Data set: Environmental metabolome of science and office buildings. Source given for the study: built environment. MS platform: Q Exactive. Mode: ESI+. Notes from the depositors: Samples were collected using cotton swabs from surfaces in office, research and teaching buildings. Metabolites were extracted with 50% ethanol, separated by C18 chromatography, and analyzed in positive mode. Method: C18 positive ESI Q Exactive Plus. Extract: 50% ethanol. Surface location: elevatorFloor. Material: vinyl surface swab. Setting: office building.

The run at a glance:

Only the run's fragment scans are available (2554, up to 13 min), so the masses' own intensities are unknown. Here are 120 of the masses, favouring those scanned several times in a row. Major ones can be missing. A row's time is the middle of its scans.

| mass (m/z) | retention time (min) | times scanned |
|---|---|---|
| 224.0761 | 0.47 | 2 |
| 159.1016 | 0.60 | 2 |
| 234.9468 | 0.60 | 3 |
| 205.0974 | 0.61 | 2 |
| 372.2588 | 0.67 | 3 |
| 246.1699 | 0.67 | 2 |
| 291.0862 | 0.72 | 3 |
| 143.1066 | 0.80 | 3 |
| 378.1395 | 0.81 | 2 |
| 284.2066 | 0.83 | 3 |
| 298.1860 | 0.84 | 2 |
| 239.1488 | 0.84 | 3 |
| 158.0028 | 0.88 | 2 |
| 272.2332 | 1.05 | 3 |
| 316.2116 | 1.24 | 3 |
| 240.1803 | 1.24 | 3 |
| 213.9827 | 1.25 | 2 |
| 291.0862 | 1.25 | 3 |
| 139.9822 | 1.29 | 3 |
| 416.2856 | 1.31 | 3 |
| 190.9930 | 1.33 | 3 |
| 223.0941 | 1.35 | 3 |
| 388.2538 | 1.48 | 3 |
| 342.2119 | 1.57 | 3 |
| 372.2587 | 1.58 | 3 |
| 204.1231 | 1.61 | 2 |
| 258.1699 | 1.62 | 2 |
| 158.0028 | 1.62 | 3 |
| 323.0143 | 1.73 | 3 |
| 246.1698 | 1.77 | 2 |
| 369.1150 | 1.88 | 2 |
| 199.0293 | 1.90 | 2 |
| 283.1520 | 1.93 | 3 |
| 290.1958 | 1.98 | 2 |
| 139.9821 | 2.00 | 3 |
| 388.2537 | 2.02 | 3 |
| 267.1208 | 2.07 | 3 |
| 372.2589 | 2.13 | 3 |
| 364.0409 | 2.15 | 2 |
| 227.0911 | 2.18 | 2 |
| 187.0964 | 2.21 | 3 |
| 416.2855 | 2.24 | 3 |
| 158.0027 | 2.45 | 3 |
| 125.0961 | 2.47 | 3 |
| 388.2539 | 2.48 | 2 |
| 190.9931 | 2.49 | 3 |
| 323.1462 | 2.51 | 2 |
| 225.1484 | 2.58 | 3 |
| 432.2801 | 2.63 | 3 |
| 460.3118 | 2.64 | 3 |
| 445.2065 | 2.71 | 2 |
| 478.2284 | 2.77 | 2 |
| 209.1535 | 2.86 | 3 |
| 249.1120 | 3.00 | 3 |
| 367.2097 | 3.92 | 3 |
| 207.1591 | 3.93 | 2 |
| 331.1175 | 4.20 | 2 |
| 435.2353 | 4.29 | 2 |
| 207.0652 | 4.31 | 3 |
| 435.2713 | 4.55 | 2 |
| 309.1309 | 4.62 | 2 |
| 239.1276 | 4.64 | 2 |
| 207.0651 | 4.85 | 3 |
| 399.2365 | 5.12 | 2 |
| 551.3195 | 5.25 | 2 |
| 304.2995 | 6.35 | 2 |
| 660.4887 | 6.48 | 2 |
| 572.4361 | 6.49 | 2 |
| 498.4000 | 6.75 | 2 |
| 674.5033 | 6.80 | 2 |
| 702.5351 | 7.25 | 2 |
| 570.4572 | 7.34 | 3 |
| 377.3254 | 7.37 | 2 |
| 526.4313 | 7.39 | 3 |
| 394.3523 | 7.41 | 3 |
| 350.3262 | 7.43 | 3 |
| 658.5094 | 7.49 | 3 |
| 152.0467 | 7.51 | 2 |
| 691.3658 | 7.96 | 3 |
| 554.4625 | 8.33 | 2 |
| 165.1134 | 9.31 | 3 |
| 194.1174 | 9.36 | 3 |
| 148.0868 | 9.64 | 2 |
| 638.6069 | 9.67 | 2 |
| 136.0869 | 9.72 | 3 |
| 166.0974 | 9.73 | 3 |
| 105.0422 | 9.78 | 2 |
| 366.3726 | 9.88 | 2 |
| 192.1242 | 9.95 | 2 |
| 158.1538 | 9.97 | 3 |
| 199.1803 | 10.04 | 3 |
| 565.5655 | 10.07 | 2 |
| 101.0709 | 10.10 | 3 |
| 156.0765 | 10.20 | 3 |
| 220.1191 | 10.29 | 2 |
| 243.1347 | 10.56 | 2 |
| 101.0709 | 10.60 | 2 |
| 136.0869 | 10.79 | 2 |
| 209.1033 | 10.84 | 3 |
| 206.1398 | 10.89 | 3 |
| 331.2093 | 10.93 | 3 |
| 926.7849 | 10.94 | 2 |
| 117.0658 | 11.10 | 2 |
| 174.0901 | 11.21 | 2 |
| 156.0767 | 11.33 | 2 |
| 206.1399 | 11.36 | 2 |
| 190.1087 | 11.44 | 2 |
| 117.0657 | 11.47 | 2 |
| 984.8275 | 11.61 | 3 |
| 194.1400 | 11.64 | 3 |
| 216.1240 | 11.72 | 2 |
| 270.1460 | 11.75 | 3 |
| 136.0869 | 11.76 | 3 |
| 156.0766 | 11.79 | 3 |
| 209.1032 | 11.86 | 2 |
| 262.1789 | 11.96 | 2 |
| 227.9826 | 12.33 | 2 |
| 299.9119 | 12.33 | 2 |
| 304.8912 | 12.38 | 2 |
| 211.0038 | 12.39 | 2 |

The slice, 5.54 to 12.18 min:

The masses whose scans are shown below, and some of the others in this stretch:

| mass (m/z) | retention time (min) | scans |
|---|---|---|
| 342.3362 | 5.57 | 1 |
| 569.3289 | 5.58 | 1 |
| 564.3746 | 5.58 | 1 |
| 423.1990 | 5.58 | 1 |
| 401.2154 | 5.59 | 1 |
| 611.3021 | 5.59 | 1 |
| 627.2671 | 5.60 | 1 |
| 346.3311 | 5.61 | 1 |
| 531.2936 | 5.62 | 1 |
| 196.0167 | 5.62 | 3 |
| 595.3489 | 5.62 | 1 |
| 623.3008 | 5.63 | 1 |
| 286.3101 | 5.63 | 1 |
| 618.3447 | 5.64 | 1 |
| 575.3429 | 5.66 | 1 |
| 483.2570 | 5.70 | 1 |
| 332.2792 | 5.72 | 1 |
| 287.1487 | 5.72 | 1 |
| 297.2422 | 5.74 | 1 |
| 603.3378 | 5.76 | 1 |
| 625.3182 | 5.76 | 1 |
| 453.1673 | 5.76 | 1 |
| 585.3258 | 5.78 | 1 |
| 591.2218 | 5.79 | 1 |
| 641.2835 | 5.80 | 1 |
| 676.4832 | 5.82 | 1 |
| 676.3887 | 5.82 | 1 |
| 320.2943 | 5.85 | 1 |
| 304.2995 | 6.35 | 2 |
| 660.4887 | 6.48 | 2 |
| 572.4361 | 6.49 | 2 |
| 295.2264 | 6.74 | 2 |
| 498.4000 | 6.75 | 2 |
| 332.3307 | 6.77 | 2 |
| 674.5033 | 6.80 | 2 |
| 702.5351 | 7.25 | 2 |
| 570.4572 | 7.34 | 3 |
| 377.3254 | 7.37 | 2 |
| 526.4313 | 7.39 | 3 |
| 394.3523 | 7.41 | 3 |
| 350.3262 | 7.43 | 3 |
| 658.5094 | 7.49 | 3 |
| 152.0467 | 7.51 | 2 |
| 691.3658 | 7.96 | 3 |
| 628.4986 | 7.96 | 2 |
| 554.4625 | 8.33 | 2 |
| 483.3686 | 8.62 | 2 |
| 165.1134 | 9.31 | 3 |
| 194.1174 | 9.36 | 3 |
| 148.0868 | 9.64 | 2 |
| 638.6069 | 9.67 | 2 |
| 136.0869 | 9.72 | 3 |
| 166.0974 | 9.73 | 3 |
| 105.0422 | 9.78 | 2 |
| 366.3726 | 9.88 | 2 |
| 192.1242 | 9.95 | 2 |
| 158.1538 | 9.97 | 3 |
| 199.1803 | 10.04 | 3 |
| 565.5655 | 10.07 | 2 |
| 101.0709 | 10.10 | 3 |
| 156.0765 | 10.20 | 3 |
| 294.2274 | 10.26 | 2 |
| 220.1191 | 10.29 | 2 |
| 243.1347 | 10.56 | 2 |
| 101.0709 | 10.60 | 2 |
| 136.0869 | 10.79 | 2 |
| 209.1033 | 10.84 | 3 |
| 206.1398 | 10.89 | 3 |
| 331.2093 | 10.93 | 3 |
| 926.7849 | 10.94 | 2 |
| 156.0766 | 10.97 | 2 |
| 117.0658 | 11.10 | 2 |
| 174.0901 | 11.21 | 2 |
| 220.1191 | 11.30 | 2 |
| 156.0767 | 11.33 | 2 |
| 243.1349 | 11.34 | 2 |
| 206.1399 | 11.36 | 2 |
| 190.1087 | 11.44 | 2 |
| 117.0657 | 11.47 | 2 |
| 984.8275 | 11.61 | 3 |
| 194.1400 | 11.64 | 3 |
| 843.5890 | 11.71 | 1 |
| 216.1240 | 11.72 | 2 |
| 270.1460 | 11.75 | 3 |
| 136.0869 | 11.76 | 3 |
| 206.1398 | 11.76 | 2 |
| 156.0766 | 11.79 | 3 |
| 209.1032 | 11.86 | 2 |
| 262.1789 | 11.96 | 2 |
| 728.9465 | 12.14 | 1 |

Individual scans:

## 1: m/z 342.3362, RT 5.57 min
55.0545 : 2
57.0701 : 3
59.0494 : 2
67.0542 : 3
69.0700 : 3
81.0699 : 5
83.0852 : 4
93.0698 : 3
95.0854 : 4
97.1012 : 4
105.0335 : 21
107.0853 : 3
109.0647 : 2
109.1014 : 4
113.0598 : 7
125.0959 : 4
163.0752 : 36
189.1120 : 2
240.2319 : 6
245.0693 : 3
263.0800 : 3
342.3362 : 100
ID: Best ion formula, uncertain: C21H44NO2+. Another ion of the same compound would help confirm this.

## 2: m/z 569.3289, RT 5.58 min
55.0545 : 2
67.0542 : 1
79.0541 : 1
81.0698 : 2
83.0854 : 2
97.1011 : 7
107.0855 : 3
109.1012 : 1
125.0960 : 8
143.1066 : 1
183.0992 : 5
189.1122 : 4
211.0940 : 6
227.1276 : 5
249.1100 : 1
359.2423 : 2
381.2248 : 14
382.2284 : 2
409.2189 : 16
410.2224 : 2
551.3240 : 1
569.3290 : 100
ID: Best ion formula, uncertain: C28H50NaO10+.
Annotated peaks:
55.0545 = C4H7+
67.0542 = C5H7+
79.0541 = C6H7+
81.0698 = C6H9+
83.0854 = C6H11+
97.1011 = C7H13+
107.0855 = C8H11+
109.1012 = C8H13+
125.0960 = C8H13O+
143.1066 = C8H15O2+
183.0992 = C8H16NaO3+
189.1122 = C9H17O4+
211.0940 = C9H16NaO4+
227.1276 = C12H19O4+
249.1100 = C12H18NaO4+
359.2423 = C19H35O6+
381.2248 = C19H34NaO6+ loss of C9H16O4
409.2189 = C20H34NaO7+ loss of C8H16O3
569.3290 = C28H50NaO10+ (precursor)

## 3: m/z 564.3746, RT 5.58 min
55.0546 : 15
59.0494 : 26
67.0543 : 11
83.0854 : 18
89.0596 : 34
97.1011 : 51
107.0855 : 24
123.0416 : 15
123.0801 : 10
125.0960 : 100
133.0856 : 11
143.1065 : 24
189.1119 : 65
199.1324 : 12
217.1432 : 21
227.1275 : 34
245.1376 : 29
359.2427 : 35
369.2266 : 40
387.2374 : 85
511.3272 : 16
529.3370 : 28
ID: Best ion formula, uncertain: C28H54NO10+.
Annotated peaks:
55.0546 = C4H7+
59.0494 = C3H7O+
67.0543 = C5H7+
83.0854 = C6H11+
89.0596 = C4H9O2+
97.1011 = C7H13+
107.0855 = C8H11+
123.0801 = C8H11O+
125.0960 = C8H13O+
133.0856 = C6H13O3+
143.1065 = C8H15O2+
189.1119 = C9H17O4+
199.1324 = C11H19O3+
217.1432 = C11H21O4+
227.1275 = C12H19O4+
245.1376 = C12H21O5+
359.2427 = C19H35O6+
387.2374 = C20H35O7+ loss of C8H19NO3
511.3272 = C28H47O8+ loss of 2 H2O + NH3
529.3370 = C28H49O9+ loss of H2O + NH3

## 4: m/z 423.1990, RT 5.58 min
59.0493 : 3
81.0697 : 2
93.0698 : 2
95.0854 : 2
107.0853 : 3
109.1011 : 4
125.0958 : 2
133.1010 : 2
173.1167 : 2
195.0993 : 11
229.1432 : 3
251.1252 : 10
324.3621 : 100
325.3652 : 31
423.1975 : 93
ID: Best ion formula, uncertain: C20H32NaO8+. This scan alone may not settle the call.

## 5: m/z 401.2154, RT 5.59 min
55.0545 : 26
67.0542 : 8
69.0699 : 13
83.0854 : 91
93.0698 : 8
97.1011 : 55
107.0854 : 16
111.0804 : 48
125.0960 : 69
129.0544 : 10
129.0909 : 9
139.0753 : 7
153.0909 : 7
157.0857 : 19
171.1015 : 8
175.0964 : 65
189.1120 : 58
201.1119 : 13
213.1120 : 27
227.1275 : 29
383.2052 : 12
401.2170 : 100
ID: Best ion formula, uncertain: C20H33O8+.
Annotated peaks:
55.0545 = C4H7+
67.0542 = C5H7+
69.0699 = C5H9+
83.0854 = C6H11+
93.0698 = C7H9+
97.1011 = C7H13+
107.0854 = C8H11+
111.0804 = C7H11O+
125.0960 = C8H13O+
129.0544 = C6H9O3+
129.0909 = C7H13O2+
139.0753 = C8H11O2+
153.0909 = C9H13O2+
157.0857 = C8H13O3+
171.1015 = C9H15O3+
175.0964 = C8H15O4+
189.1120 = C9H17O4+
201.1119 = C10H17O4+
213.1120 = C11H17O4+ loss of C9H16O4
227.1275 = C12H19O4+ loss of C8H14O4
383.2052 = C20H31O7+ loss of H2O
401.2170 = C20H33O8+ (precursor)

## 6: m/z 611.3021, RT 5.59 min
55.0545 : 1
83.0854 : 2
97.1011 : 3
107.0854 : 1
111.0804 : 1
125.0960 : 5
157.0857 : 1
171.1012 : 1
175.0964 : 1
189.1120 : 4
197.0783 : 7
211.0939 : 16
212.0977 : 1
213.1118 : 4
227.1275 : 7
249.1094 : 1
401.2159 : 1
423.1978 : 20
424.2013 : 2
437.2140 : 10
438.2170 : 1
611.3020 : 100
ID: Best ion formula, uncertain: C29H48NaO12+.
Annotated peaks:
83.0854 = C6H11+
97.1011 = C7H13+
107.0854 = C8H11+
111.0804 = C7H11O+
125.0960 = C8H13O+
175.0964 = C8H15O4+
189.1120 = C9H17O4+
197.0783 = C8H14NaO4+
211.0939 = C9H16NaO4+
213.1118 = C11H17O4+
227.1275 = C12H19O4+
249.1094 = C12H18NaO4+
423.1978 = C20H32NaO8+ loss of C9H16O4
437.2140 = C21H34NaO8+ loss of C8H14O4
611.3020 = C29H48NaO12+ (precursor)

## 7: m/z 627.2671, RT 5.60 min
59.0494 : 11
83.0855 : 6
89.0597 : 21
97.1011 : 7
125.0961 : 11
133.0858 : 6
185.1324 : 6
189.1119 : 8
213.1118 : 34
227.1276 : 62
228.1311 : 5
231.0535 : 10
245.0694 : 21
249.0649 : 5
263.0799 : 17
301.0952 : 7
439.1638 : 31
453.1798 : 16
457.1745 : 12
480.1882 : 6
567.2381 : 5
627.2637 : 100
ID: By mass alone: 133.0858 C6H13O3+, 125.0961 C8H13O+, 97.1011 C7H13+, 89.0597 C4H9O2+, 83.0855 C6H11+, 59.0494 C3H7O+. Often a marker: 89.0597 (polyethylene glycol unit); isomers are possible.

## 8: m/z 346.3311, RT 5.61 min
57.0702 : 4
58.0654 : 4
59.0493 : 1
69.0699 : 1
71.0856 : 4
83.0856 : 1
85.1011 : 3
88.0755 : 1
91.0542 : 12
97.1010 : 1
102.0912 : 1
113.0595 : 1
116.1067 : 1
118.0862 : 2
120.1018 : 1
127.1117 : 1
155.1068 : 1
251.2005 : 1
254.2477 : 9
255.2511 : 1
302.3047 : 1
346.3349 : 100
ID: Candidate ion formulas, none certain: C20H44NO3+, score 0.67. If C20H44NO3+: fragment formulas: 302.3047 C18H40NO2+, 155.1068 C9H15O2+, 127.1117 C8H15O+, 120.1018 C5H14NO2+, 118.0862 C5H12NO2+, 116.1067 C6H14NO+, 113.0595 C6H9O2+, 102.0912 C5H12NO+, 97.1010 C7H13+, 91.0542 C7H7+, 88.0755 C4H10NO+, 85.1011 C6H13+, 83.0856 C6H11+, 71.0856 C5H11+, 69.0699 C5H9+, 59.0493 C3H7O+, 58.0654 C3H8N+, 57.0702 C4H9+.

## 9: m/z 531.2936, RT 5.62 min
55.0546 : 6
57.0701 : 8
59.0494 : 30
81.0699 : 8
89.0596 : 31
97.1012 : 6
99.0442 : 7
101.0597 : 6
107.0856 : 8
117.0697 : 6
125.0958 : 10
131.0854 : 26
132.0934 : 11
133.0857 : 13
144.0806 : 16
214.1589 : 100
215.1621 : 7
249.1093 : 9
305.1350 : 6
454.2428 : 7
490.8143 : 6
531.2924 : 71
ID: By mass alone: 144.0806 C10H10N+, 133.0857 C6H13O3+, 131.0854 C10H11+, 125.0958 C8H13O+, 117.0697 C9H9+, 107.0856 C8H11+, 101.0597 C5H9O2+, 99.0442 C5H7O2+, 97.1012 C7H13+, 89.0596 C4H9O2+, 81.0699 C6H9+, 59.0494 C3H7O+, 57.0701 C4H9+, 55.0546 C4H7+. Often a marker: 89.0596 (polyethylene glycol unit); isomers are possible.

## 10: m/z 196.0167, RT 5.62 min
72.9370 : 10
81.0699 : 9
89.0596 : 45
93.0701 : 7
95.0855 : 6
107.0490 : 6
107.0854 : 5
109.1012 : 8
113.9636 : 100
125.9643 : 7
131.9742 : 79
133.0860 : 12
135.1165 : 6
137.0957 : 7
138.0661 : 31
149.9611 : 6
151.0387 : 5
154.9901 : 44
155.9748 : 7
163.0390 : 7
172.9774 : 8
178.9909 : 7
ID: Probably not a sample metabolite as such: iron adduct ion, FeC6H10N3O+.

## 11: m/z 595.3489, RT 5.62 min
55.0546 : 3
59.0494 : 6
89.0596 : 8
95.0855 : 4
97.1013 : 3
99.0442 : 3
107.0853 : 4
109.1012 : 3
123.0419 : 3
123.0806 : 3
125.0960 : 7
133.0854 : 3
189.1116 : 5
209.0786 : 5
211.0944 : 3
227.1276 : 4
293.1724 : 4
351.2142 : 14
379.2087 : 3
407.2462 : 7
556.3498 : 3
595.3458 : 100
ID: By mass alone: 133.0854 C6H13O3+, 125.0960 C8H13O+, 123.0806 C8H11O+, 109.1012 C8H13+, 107.0853 C8H11+, 99.0442 C5H7O2+, 97.1013 C7H13+, 95.0855 C7H11+, 89.0596 C4H9O2+, 59.0494 C3H7O+, 55.0546 C4H7+. Often a marker: 133.0854 (polyethylene glycol unit), 89.0596 (polyethylene glycol unit); isomers are possible.

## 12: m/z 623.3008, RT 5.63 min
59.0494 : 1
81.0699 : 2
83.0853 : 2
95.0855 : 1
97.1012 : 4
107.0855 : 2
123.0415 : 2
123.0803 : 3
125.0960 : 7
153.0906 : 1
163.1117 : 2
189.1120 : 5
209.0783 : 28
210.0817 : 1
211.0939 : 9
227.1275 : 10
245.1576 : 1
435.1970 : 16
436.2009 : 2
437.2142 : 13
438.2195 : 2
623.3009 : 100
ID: Best ion formula, uncertain: C30H48NaO12+.
Annotated peaks:
59.0494 = C3H7O+
81.0699 = C6H9+
83.0853 = C6H11+
95.0855 = C7H11+
97.1012 = C7H13+
107.0855 = C8H11+
123.0415 = C5H8NaO2+
123.0803 = C8H11O+
125.0960 = C8H13O+
153.0906 = C9H13O2+
163.1117 = C11H15O+
189.1120 = C9H17O4+
209.0783 = C9H14NaO4+
211.0939 = C9H16NaO4+
227.1275 = C12H19O4+
437.2142 = C21H34NaO8+ loss of C9H14O4
623.3009 = C30H48NaO12+ (precursor)

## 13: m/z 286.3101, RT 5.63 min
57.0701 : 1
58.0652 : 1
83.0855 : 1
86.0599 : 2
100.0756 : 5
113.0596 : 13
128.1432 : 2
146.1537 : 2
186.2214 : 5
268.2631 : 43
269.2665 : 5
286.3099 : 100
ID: Best ion formula, uncertain: C18H40NO+.

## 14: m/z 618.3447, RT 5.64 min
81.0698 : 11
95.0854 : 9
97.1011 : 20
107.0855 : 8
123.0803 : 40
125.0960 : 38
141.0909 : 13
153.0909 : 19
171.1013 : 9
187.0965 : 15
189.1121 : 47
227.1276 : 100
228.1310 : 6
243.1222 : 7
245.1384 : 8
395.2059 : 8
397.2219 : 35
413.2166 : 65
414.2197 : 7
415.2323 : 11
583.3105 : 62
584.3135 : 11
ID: By mass alone: 171.1013 C9H15O3+, 141.0909 C8H13O2+, 125.0960 C8H13O+, 123.0803 C8H11O+, 107.0855 C8H11+, 97.1011 C7H13+, 95.0854 C7H11+, 81.0698 C6H9+.

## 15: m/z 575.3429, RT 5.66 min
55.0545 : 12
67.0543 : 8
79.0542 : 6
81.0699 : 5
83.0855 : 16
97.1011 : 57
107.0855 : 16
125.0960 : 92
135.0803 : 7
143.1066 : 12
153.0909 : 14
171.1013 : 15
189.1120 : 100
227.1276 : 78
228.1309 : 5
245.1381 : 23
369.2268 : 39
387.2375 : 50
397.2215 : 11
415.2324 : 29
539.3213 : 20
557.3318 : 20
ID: Best ion formula, uncertain: C29H51O11+.
Annotated peaks:
55.0545 = C4H7+
67.0543 = C5H7+
79.0542 = C6H7+
81.0699 = C6H9+
83.0855 = C6H11+
97.1011 = C7H13+
107.0855 = C8H11+
125.0960 = C8H13O+
135.0803 = C9H11O+
143.1066 = C8H15O2+
153.0909 = C9H13O2+
171.1013 = C9H15O3+
189.1120 = C9H17O4+
227.1276 = C12H19O4+
245.1381 = C12H21O5+
369.2268 = C20H33O6+
387.2375 = C20H35O7+ loss of C9H16O4
397.2215 = C21H33O7+ loss of C8H18O4
415.2324 = C21H35O8+ loss of C8H16O3
539.3213 = C29H47O9+ loss of 2 H2O
557.3318 = C29H49O10+ loss of H2O

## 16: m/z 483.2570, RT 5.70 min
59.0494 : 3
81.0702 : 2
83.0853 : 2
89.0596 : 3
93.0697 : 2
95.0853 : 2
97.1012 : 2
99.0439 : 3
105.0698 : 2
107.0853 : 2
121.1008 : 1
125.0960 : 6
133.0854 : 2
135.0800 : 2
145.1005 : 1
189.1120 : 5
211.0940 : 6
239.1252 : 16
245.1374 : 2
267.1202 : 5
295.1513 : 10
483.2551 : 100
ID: Best ion formula, uncertain: C23H40NaO9+.
Annotated peaks:
59.0494 = C3H7O+
81.0702 = C6H9+
83.0853 = C6H11+
89.0596 = C4H9O2+
93.0697 = C7H9+
95.0853 = C7H11+
97.1012 = C7H13+
99.0439 = C5H7O2+
105.0698 = C8H9+
107.0853 = C8H11+
121.1008 = C9H13+
125.0960 = C8H13O+
133.0854 = C6H13O3+
135.0800 = C9H11O+
145.1005 = C11H13+
189.1120 = C9H17O4+
211.0940 = C9H16NaO4+
239.1252 = C11H20NaO4+
245.1374 = C12H21O5+
267.1202 = C12H20NaO5+
295.1513 = C14H24NaO5+ loss of C9H16O4
483.2551 = C23H40NaO9+ (precursor)

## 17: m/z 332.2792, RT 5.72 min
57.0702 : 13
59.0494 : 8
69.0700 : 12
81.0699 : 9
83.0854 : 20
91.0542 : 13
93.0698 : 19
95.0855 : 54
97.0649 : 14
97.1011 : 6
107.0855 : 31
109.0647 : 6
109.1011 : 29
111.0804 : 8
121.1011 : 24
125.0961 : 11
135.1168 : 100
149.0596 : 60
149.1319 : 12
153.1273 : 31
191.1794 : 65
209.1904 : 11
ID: C18H38NO4+; most likely C18H34O4 as [M+NH4]+. No structure assigned.
Ranked candidates for C18H34O4 [M+NH4]+:
CC(C)CC(C)(C#CC(C)(CC(C)C)OCCO)OCCO (15%)
other (85%)
Annotated peaks:
57.0702 = C4H9+
59.0494 = C3H7O+
69.0700 = C5H9+
81.0699 = C6H9+
83.0854 = C6H11+
91.0542 = C7H7+
93.0698 = C7H9+
95.0855 = C7H11+
97.0649 = C6H9O+
97.1011 = C7H13+
107.0855 = C8H11+
109.0647 = C7H9O+
109.1011 = C8H13+
111.0804 = C7H11O+
121.1011 = C9H13+
125.0961 = C8H13O+
135.1168 = C10H15+
149.1319 = C11H17+
153.1273 = C10H17O+

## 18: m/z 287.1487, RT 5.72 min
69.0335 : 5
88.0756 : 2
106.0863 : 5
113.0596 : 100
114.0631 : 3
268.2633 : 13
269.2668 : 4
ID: Tentatively C=C(C)C(=O)OCCOCCOCCOC(=O)C(=C)C or a related isomer (C14H22O6, [M+H]+).
Ranked candidates for C14H22O6 [M+H]+:
C=C(C)C(=O)OCCOCCOCCOC(=O)C(=C)C (39%)
other (61%)
Annotated peaks:
69.0335 = C4H5O+
113.0596 = C6H9O2+ loss of C8H14O4

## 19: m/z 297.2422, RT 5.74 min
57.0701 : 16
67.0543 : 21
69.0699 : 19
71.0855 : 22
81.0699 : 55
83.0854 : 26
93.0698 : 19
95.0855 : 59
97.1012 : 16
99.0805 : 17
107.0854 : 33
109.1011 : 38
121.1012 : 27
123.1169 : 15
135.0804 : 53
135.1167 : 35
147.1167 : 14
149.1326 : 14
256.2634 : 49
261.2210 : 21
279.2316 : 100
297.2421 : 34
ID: Tentatively the lipid FA 18:2;O (C18H32O3, [M+H]+).
Annotated peaks:
57.0701 = C4H9+
67.0543 = C5H7+
69.0699 = C5H9+
71.0855 = C5H11+
81.0699 = C6H9+
83.0854 = C6H11+
93.0698 = C7H9+
95.0855 = C7H11+
97.1012 = C7H13+
99.0805 = C6H11O+ loss of C12H22O2
107.0854 = C8H11+ loss of C10H22O3
109.1011 = C8H13+ loss of C10H20O3
121.1012 = C9H13+ loss of C9H20O3
123.1169 = C9H15+ loss of C9H18O3
135.0804 = C9H11O+
135.1167 = C10H15+ loss of C8H18O3
147.1167 = C11H15+
149.1326 = C11H17+ loss of C7H16O3
261.2210 = C18H29O+ loss of 2 H2O
279.2316 = C18H31O2+ loss of H2O
297.2421 = C18H33O3+ (precursor)

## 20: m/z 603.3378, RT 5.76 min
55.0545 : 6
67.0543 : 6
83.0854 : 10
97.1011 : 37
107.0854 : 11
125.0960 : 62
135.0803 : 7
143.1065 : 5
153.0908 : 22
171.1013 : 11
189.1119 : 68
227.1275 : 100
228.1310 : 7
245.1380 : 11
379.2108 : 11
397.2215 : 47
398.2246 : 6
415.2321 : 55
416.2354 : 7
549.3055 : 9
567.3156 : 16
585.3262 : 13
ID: Best ion formula, uncertain: C30H51O12+.
Annotated peaks:
55.0545 = C4H7+
67.0543 = C5H7+
83.0854 = C6H11+
97.1011 = C7H13+
107.0854 = C8H11+
125.0960 = C8H13O+
135.0803 = C9H11O+
143.1065 = C8H15O2+
153.0908 = C9H13O2+
171.1013 = C9H15O3+
189.1119 = C9H17O4+
227.1275 = C12H19O4+
245.1380 = C12H21O5+
379.2108 = C21H31O6+
397.2215 = C21H33O7+
415.2321 = C21H35O8+ loss of C9H16O4
549.3055 = C30H45O9+ loss of 3 H2O
567.3156 = C30H47O10+ loss of 2 H2O
585.3262 = C30H49O11+ loss of H2O

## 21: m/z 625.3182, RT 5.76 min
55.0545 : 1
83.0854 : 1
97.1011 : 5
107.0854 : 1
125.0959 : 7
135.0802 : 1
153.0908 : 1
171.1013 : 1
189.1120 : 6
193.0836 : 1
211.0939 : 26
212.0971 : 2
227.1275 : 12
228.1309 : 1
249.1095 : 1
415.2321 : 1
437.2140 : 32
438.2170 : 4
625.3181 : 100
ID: Best ion formula, uncertain: C30H50NaO12+.
Annotated peaks:
83.0854 = C6H11+
97.1011 = C7H13+
125.0959 = C8H13O+
171.1013 = C9H15O3+
189.1120 = C9H17O4+
211.0939 = C9H16NaO4+
227.1275 = C12H19O4+
249.1095 = C12H18NaO4+
415.2321 = C21H35O8+
437.2140 = C21H34NaO8+ loss of C9H16O4
625.3181 = C30H50NaO12+ (precursor)

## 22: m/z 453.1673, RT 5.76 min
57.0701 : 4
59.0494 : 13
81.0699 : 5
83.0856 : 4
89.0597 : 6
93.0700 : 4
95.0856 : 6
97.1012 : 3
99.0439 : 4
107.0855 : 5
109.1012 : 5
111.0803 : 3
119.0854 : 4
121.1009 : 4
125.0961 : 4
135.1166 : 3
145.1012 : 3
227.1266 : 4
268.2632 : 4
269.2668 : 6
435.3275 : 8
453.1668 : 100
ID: Best ion formula, uncertain: C24H30KO6+. This scan alone may not settle the call.
Annotated peaks:
57.0701 = C4H9+
59.0494 = C3H7O+
81.0699 = C6H9+
83.0856 = C6H11+
93.0700 = C7H9+
95.0856 = C7H11+
97.1012 = C7H13+
99.0439 = C5H7O2+
107.0855 = C8H11+
109.1012 = C8H13+
111.0803 = C7H11O+
119.0854 = C9H11+
121.1009 = C9H13+
125.0961 = C8H13O+
135.1166 = C10H15+
145.1012 = C11H13+
453.1668 = C24H30KO6+ (precursor)

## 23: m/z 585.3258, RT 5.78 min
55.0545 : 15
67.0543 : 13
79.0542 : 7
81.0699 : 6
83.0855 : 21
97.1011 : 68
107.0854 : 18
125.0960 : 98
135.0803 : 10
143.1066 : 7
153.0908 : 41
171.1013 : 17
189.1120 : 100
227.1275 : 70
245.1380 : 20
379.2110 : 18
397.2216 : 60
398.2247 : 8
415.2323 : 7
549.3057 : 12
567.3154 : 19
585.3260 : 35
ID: Best ion formula, uncertain: C30H49O11+.
Annotated peaks:
55.0545 = C4H7+
67.0543 = C5H7+
79.0542 = C6H7+
81.0699 = C6H9+
83.0855 = C6H11+
97.1011 = C7H13+
107.0854 = C8H11+
125.0960 = C8H13O+
135.0803 = C9H11O+
143.1066 = C8H15O2+
153.0908 = C9H13O2+
171.1013 = C9H15O3+
189.1120 = C9H17O4+
227.1275 = C12H19O4+
245.1380 = C12H21O5+
379.2110 = C21H31O6+
397.2216 = C21H33O7+ loss of C9H16O4
415.2323 = C21H35O8+ loss of C9H14O3
549.3057 = C30H45O9+ loss of 2 H2O
567.3154 = C30H47O10+ loss of H2O
585.3260 = C30H49O11+ (precursor)

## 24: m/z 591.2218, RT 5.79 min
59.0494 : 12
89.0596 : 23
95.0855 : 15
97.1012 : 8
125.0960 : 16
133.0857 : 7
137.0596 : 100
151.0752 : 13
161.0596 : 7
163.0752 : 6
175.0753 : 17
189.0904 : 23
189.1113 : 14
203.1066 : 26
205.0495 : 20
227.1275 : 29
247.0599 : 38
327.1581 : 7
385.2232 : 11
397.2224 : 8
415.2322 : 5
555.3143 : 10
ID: Candidate ion formulas, none certain: C33H35O10+, score 0.77. The first would be C33H34O10 as [M+H]+. If C33H35O10+: assigned ions: 327.1581 C20H23O4+, 247.0599 C13H11O5+, 227.1275 C12H19O4+, 205.0495 C11H9O4+, 203.1066 C13H15O2+, 189.1113 C9H17O4+, 189.0904 C12H13O2+, 175.0753 C11H11O2+, 163.0752 C10H11O2+, 161.0596 C10H9O2+, 151.0752 C9H11O2+, 137.0596 C8H9O2+, 133.0857 C6H13O3+, 125.0960 C8H13O+, 97.1012 C7H13+, 95.0855 C7H11+, 89.0596 C4H9O2+, 59.0494 C3H7O+.

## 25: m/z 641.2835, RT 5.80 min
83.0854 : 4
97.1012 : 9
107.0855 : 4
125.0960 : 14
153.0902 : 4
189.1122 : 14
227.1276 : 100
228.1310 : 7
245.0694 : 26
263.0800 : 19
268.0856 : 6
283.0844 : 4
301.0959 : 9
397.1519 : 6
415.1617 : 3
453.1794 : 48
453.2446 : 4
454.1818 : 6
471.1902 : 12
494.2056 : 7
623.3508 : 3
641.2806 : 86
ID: By mass alone: 125.0960 C8H13O+, 97.1012 C7H13+.

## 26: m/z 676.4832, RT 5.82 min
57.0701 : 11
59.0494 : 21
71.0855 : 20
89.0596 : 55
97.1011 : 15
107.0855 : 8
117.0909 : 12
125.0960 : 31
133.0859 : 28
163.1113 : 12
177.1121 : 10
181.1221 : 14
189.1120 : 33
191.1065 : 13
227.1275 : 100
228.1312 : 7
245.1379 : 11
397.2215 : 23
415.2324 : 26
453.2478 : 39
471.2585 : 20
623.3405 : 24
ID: Tentatively CCCCCCCCOCCOCCOCCOCCOCCOCCOCCOCCOCCOCCOCCOCCO (C32H66O13, [M+NH4]+).
Ranked candidates for C32H66O13 [M+NH4]+:
CCCCCCCCOCCOCCOCCOCCOCCOCCOCCOCCOCCOCCOCCOCCO (59%)
other (41%)
Annotated peaks:
57.0701 = C4H9+
59.0494 = C3H7O+
71.0855 = C5H11+
89.0596 = C4H9O2+
97.1011 = C7H13+
107.0855 = C8H11+
117.0909 = C6H13O2+
125.0960 = C8H13O+
133.0859 = C6H13O3+
163.1113 = C11H15O+
177.1121 = C8H17O4+
181.1221 = C11H17O2+
189.1120 = C9H17O4+
191.1065 = C12H15O2+
227.1275 = C12H19O4+
245.1379 = C12H21O5+

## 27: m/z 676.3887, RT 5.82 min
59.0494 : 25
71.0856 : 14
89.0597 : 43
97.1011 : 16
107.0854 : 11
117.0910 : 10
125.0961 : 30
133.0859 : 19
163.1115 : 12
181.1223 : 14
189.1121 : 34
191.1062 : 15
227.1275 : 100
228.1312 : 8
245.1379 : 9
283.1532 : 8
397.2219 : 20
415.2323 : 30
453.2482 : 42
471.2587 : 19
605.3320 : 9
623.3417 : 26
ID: By mass alone: 163.1115 C11H15O+, 133.0859 C6H13O3+, 125.0961 C8H13O+, 117.0910 C6H13O2+, 107.0854 C8H11+, 97.1011 C7H13+, 89.0597 C4H9O2+, 71.0856 C5H11+, 59.0494 C3H7O+. Often a marker: 133.0859 (polyethylene glycol unit), 89.0597 (polyethylene glycol unit); isomers are possible. Candidate ion formulas, none certain: C33H58NO13+, score 0.31.

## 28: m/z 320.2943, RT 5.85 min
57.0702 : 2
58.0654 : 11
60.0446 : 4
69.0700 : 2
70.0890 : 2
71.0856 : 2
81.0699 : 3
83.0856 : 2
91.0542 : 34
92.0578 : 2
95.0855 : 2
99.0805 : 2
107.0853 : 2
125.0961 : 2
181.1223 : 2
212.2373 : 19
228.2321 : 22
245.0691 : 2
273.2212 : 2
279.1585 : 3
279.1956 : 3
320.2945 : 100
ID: C21H38NO+; most likely C21H38NO as [M]+. No structure assigned.
Annotated peaks:
57.0702 = C4H9+
58.0654 = C3H8N+
60.0446 = C2H6NO+
69.0700 = C5H9+
71.0856 = C5H11+
81.0699 = C6H9+
83.0856 = C6H11+
91.0542 = C7H7+
95.0855 = C7H11+
99.0805 = C6H11O+
107.0853 = C8H11+
125.0961 = C8H13O+ loss of C13H25N
212.2373 = C14H30N+ loss of C7H8O
228.2321 = C14H30NO+ loss of C7H8
320.2945 = C21H38NO+ (precursor)

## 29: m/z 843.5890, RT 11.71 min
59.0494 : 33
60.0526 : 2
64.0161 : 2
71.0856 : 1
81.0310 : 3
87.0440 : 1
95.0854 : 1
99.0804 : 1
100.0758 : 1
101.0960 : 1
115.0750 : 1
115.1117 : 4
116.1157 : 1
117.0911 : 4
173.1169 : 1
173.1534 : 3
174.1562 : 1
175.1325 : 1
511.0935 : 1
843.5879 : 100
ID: By mass alone: 173.1534 C10H21O2+, 117.0911 C6H13O2+, 115.1117 C7H15O+, 59.0494 C3H7O+.

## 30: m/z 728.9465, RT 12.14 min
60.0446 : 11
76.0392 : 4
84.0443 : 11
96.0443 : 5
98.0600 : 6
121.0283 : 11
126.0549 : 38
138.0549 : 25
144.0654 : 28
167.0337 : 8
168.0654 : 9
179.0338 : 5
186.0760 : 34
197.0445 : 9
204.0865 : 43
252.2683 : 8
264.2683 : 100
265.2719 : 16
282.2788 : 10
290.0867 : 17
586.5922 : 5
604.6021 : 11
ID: By mass alone: 168.0654 C8H10NO3+, 144.0654 C6H10NO3+, 138.0549 C7H8NO2+, 126.0549 C6H8NO2+, 98.0600 C5H8NO+, 84.0443 C4H6NO+, 60.0446 C2H6NO+.

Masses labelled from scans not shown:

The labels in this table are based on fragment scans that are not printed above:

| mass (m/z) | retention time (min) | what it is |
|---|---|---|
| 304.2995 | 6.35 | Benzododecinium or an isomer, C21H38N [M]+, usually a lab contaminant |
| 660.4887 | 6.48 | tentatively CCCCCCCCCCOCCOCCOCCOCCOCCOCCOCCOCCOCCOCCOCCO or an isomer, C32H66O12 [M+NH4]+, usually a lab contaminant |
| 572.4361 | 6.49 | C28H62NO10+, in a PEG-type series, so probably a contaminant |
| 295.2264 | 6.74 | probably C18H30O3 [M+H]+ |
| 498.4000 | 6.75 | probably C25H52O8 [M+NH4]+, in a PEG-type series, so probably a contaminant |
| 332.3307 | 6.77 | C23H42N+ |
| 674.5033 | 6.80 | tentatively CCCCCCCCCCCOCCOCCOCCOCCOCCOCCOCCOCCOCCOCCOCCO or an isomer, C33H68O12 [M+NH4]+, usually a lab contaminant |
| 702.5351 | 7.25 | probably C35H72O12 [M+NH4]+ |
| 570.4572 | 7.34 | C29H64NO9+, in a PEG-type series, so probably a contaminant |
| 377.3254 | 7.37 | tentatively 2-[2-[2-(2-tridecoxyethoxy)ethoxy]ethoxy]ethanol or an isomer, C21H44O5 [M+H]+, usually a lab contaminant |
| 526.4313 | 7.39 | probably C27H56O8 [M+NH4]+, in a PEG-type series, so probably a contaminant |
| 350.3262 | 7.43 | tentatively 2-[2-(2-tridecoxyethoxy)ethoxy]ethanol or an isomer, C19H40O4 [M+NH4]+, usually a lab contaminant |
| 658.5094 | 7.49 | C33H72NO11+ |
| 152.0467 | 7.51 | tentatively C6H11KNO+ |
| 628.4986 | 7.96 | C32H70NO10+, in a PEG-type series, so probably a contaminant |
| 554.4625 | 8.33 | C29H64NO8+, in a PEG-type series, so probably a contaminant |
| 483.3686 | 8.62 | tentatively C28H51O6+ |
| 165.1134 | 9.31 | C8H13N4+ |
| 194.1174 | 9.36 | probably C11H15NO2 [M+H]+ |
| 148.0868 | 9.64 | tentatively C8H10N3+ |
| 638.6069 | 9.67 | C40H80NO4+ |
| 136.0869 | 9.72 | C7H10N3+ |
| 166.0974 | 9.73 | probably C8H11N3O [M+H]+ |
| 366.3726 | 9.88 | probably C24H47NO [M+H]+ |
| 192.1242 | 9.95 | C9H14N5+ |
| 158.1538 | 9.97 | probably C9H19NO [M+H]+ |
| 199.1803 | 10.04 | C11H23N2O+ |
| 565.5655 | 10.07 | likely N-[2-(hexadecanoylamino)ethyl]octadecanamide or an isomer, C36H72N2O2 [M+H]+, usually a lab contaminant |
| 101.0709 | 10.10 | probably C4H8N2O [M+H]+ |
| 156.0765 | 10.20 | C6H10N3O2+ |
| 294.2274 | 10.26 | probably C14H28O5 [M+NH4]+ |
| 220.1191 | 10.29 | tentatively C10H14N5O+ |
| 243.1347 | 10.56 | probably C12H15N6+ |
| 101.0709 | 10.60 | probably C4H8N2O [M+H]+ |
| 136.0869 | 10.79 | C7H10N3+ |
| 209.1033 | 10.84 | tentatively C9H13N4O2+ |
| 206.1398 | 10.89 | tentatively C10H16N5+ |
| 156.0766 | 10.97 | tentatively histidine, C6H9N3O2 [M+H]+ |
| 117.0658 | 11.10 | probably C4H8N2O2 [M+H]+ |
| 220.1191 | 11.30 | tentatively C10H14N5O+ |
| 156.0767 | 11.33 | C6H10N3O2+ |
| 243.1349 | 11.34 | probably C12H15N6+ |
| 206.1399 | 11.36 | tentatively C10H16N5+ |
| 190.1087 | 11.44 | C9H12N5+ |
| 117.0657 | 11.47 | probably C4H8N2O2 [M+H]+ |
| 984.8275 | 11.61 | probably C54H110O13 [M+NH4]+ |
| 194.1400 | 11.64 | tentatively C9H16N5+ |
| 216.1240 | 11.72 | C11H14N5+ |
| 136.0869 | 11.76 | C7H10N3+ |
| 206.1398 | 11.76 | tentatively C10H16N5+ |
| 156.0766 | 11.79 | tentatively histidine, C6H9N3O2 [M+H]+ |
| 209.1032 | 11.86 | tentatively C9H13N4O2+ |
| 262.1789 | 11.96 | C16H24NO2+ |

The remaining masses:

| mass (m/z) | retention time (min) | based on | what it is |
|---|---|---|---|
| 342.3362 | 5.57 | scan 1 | tentatively C21H44NO2+ |
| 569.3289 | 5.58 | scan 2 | tentatively C28H50NaO10+ |
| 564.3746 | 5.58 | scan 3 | tentatively C28H54NO10+ |
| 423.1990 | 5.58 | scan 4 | tentatively C20H32NaO8+ |
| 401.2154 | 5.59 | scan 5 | tentatively C20H33O8+ |
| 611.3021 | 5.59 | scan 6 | tentatively C29H48NaO12+ |
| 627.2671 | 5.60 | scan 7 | unknown |
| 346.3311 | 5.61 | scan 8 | unknown |
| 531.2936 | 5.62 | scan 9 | unknown |
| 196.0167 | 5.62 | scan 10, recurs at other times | probably an iron adduct ion (perhaps background, or a peak's tail) |
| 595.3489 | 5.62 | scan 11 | unknown |
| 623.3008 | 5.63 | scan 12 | tentatively C30H48NaO12+ |
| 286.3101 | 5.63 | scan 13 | tentatively C18H40NO+ |
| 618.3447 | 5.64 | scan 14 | unknown |
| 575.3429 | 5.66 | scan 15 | tentatively C29H51O11+ |
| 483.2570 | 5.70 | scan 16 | tentatively C23H40NaO9+ |
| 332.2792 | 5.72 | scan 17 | probably C18H34O4 [M+NH4]+ |
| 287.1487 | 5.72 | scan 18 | tentatively C=C(C)C(=O)OCCOCCOCCOC(=O)C(=C)C or an isomer, C14H22O6 [M+H]+, usually a lab contaminant |
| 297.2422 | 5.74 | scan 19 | tentatively FA 18:2;O, C18H32O3 [M+H]+ |
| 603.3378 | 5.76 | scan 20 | tentatively C30H51O12+ |
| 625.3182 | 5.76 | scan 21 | tentatively C30H50NaO12+ |
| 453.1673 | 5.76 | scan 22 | tentatively C24H30KO6+ |
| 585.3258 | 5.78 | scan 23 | tentatively C30H49O11+ |
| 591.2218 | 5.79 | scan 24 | unknown |
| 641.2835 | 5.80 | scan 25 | unknown |
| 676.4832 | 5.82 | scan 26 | tentatively CCCCCCCCOCCOCCOCCOCCOCCOCCOCCOCCOCCOCCOCCOCCO, C32H66O13 [M+NH4]+, usually a lab contaminant |
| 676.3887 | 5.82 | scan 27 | unknown |
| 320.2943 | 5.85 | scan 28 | probably C21H38NO [M]+ |
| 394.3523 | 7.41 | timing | probably [M+NH4]+ of the molecule that gives 377.3254 (C21H44O5), usually a lab contaminant |
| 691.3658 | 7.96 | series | probably a PEG-type polymer or detergent, in a series 44.026 Da apart in neutral mass |
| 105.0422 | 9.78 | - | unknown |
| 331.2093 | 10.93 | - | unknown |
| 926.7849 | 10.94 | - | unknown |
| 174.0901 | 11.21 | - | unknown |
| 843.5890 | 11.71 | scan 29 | unknown |
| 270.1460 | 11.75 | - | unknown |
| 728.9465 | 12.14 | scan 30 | unknown |

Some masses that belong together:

- At 7.37 min, 2 masses probably come from one molecule, tentatively 2-[2-[2-(2-tridecoxyethoxy)ethoxy]ethoxy]ethanol or an isomer (C21H44O5), usually a lab contaminant: 377.3254 [M+H]+ and 394.3523 [M+NH4]+.